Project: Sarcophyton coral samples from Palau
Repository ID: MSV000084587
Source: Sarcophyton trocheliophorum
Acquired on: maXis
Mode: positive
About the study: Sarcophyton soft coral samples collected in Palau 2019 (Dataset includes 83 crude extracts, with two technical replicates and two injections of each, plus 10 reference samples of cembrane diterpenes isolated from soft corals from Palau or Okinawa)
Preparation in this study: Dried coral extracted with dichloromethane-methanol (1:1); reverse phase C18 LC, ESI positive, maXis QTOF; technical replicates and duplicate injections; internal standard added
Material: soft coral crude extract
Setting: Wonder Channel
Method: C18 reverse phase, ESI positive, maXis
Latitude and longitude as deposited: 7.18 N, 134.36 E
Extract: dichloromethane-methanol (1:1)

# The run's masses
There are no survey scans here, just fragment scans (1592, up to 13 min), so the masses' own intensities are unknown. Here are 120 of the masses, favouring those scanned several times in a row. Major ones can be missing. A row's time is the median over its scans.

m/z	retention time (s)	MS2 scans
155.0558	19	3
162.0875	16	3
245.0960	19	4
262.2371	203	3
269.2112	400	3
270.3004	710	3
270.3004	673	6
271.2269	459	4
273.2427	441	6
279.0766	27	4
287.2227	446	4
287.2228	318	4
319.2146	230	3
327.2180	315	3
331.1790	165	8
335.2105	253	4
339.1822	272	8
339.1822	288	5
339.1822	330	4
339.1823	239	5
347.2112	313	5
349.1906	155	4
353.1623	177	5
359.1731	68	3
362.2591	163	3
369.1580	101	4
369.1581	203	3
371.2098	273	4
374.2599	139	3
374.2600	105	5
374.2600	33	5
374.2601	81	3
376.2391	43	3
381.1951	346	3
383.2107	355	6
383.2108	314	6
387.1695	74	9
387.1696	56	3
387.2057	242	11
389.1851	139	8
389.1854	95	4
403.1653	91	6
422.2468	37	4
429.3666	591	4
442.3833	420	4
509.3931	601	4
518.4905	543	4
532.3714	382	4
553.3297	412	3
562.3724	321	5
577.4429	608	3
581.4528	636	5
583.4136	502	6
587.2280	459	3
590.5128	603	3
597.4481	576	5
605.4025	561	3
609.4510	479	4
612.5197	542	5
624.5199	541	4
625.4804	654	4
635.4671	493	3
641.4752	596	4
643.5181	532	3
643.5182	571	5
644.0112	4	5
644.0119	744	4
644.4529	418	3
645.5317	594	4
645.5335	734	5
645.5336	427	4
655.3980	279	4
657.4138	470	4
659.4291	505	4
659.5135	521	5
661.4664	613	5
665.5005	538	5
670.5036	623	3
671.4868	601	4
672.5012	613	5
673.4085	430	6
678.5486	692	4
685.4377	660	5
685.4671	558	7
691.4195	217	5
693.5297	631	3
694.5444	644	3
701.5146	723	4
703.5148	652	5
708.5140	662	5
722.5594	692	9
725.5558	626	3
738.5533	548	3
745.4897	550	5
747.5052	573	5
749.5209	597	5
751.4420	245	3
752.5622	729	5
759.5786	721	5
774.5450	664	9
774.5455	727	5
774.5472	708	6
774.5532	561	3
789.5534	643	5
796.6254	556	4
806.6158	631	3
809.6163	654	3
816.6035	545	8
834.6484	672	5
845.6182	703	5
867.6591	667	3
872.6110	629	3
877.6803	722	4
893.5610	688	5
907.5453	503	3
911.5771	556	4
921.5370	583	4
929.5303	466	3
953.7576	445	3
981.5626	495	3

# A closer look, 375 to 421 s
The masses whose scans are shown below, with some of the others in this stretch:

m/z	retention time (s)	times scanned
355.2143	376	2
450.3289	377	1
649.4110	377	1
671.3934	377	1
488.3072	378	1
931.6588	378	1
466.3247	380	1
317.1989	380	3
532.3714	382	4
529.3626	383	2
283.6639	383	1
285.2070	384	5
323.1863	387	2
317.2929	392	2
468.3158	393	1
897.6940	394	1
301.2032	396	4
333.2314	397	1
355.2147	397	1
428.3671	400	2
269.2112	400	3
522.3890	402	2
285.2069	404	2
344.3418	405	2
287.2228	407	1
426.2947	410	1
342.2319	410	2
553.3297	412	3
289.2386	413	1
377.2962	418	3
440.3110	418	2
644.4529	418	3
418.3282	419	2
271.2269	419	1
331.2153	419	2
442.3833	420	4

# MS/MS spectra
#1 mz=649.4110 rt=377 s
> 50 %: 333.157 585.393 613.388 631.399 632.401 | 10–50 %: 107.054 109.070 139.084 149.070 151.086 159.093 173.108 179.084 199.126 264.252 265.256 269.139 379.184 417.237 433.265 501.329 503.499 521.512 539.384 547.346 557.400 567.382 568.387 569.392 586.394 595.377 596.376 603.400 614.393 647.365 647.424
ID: Tentative composition C40H57O7+. Much of the strong signal is not assigned to this ion.

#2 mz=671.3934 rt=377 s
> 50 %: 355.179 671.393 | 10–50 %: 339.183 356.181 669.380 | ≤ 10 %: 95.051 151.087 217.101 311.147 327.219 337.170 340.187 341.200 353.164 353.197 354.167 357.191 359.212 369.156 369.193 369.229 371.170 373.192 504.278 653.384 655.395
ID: Tentative composition C40H56NaO7+. This ion alone may not settle the call.

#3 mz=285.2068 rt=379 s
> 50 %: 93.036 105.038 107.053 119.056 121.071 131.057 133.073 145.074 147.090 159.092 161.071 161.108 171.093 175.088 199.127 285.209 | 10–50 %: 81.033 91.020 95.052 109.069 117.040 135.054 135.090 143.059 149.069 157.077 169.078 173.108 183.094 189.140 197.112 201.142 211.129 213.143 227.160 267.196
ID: Precursor loses H2O to 267.196. Low-mass fragments fit 173.108 C11H13N2+, 157.077 C10H9N2+, 81.033 C5H5O+. Formula: undetermined. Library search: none.

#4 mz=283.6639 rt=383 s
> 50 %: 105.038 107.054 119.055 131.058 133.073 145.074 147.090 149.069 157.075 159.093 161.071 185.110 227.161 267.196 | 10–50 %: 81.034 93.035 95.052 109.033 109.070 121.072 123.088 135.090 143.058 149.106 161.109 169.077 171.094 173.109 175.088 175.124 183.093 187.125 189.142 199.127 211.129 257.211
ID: Low-mass fragments fit 81.034 C5H5O+. Formula: undetermined. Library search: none.

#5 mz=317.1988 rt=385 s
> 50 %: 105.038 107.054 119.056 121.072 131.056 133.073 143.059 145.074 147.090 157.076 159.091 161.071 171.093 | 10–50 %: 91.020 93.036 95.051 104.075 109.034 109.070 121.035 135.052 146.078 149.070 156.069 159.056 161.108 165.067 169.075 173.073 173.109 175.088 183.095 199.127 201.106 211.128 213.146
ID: Low-mass fragments fit 157.076 C10H9N2+. Formula: undetermined. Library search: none.

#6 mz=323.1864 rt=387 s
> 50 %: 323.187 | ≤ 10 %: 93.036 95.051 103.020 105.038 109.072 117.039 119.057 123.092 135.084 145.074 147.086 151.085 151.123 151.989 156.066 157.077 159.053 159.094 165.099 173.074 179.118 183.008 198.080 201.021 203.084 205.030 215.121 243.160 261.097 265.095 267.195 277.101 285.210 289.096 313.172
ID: Low-mass fragments fit 151.123 C9H15N2+, 123.092 C7H11N2+. Formula: undetermined. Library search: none.

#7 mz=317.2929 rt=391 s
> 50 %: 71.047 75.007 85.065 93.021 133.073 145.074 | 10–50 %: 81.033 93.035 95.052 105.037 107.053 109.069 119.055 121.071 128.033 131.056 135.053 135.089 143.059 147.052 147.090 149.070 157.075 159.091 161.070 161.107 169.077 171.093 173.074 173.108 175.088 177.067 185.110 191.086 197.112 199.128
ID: Low-mass fragments fit 85.065 C5H9O+, 81.033 C5H5O+. Formula: undetermined. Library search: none.

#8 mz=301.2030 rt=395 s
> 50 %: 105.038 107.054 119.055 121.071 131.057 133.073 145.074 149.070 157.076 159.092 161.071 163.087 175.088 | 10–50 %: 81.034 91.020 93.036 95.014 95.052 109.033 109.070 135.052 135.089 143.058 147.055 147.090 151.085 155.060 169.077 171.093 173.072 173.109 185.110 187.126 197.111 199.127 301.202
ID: Low-mass fragments fit 157.076 C10H9N2+, 81.034 C5H5O+. Formula: undetermined. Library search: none.

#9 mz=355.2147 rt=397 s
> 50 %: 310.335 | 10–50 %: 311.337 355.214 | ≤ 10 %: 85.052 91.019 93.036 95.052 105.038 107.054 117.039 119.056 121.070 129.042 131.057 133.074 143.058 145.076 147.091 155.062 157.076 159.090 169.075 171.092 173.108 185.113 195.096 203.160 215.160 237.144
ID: Tentative composition C23H28N2Na+. A better scan would help confirm this. Much of the strong signal is not assigned to this ion.

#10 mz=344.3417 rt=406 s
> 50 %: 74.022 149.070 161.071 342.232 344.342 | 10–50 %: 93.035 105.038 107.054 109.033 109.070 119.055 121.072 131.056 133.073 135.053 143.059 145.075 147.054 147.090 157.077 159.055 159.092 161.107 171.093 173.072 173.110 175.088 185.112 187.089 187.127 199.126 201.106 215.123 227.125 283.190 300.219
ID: Formula: undetermined. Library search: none.

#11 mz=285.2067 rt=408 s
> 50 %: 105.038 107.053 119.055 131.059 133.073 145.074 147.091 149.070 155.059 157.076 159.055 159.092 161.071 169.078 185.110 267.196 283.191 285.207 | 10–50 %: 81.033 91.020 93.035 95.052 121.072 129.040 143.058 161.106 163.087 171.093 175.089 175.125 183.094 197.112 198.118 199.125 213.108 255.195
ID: Precursor loses H2O to 267.196, CH2O to 255.195. Low-mass fragments fit 157.076 C10H9N2+. Formula: undetermined. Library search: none.

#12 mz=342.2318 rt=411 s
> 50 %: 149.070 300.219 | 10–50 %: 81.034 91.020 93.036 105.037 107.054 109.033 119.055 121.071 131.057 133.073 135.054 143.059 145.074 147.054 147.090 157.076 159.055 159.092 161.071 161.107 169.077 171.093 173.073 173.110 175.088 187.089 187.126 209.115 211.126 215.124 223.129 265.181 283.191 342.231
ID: Precursor loses C2H2O to 300.219. Formula: undetermined. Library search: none.

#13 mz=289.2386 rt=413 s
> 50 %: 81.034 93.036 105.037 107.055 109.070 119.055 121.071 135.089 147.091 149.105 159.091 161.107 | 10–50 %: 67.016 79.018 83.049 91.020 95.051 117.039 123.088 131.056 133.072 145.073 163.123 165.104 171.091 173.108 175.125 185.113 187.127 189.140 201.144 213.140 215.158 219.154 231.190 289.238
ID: Low-mass fragments fit 163.123 C10H15N2+, 161.107 C10H13N2+, 81.034 C5H5O+, 79.018 C5H3O+. Formula: undetermined. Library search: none.

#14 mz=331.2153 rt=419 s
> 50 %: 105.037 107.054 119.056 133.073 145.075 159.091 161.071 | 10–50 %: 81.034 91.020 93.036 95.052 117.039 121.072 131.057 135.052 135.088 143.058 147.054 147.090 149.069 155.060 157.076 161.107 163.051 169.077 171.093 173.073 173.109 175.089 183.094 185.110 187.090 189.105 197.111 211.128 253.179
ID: Low-mass fragments fit 161.107 C10H13N2+, 157.076 C10H9N2+, 81.034 C5H5O+. Formula: undetermined. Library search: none.

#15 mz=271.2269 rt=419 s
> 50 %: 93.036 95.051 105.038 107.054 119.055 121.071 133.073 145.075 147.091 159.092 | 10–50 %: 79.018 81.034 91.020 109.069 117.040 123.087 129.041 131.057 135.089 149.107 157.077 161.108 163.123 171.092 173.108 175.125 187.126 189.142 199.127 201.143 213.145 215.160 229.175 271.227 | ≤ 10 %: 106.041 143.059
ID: Formula: undetermined. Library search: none.

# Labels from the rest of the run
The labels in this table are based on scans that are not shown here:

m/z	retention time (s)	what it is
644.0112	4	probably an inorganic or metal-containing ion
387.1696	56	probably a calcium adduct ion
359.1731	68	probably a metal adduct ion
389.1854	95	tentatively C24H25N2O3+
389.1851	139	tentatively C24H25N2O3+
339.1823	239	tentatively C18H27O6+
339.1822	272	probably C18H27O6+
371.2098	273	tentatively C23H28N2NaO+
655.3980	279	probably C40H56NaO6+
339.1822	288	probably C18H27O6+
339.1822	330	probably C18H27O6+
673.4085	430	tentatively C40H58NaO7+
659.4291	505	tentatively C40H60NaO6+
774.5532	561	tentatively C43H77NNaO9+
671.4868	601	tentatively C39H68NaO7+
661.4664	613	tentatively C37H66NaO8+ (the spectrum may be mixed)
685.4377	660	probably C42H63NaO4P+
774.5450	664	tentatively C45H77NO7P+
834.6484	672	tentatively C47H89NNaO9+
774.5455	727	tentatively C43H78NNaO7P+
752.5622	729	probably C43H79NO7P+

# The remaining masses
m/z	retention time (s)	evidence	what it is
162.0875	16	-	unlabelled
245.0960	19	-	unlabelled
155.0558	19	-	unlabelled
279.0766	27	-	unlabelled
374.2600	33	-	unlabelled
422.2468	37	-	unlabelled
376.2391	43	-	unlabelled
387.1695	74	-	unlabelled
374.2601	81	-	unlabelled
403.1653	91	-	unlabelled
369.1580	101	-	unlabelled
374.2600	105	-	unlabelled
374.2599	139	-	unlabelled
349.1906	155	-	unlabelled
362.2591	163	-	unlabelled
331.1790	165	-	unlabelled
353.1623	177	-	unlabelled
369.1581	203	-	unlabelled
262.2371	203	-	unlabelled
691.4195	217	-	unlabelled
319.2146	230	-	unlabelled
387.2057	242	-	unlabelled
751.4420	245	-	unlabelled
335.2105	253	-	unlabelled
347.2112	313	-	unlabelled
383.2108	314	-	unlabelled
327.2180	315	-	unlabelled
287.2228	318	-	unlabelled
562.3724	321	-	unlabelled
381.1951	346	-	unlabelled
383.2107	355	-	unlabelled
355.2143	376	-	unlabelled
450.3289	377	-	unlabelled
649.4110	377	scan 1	tentatively C40H57O7+ (the spectrum may be mixed)
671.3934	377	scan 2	tentatively C40H56NaO7+
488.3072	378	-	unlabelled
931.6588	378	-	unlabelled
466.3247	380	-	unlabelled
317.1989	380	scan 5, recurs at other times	unlabelled (perhaps background, or a peak's tail)
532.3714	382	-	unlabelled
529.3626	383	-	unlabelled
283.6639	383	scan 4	unlabelled
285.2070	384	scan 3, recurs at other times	unlabelled (perhaps background, or a peak's tail)
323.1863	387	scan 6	unlabelled
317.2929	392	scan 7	unlabelled
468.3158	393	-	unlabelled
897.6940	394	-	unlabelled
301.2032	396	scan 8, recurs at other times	unlabelled (perhaps background, or a peak's tail)
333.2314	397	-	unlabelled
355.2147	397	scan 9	tentatively C23H28N2Na+ (the spectrum may be mixed)
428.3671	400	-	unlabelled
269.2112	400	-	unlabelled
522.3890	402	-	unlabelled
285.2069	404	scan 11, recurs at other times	unlabelled (perhaps background, or a peak's tail)
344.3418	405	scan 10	unlabelled
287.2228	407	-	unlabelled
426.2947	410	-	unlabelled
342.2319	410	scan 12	unlabelled
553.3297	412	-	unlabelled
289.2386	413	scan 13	unlabelled
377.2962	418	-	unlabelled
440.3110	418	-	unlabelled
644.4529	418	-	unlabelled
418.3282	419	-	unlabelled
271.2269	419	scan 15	unlabelled
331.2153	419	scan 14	unlabelled
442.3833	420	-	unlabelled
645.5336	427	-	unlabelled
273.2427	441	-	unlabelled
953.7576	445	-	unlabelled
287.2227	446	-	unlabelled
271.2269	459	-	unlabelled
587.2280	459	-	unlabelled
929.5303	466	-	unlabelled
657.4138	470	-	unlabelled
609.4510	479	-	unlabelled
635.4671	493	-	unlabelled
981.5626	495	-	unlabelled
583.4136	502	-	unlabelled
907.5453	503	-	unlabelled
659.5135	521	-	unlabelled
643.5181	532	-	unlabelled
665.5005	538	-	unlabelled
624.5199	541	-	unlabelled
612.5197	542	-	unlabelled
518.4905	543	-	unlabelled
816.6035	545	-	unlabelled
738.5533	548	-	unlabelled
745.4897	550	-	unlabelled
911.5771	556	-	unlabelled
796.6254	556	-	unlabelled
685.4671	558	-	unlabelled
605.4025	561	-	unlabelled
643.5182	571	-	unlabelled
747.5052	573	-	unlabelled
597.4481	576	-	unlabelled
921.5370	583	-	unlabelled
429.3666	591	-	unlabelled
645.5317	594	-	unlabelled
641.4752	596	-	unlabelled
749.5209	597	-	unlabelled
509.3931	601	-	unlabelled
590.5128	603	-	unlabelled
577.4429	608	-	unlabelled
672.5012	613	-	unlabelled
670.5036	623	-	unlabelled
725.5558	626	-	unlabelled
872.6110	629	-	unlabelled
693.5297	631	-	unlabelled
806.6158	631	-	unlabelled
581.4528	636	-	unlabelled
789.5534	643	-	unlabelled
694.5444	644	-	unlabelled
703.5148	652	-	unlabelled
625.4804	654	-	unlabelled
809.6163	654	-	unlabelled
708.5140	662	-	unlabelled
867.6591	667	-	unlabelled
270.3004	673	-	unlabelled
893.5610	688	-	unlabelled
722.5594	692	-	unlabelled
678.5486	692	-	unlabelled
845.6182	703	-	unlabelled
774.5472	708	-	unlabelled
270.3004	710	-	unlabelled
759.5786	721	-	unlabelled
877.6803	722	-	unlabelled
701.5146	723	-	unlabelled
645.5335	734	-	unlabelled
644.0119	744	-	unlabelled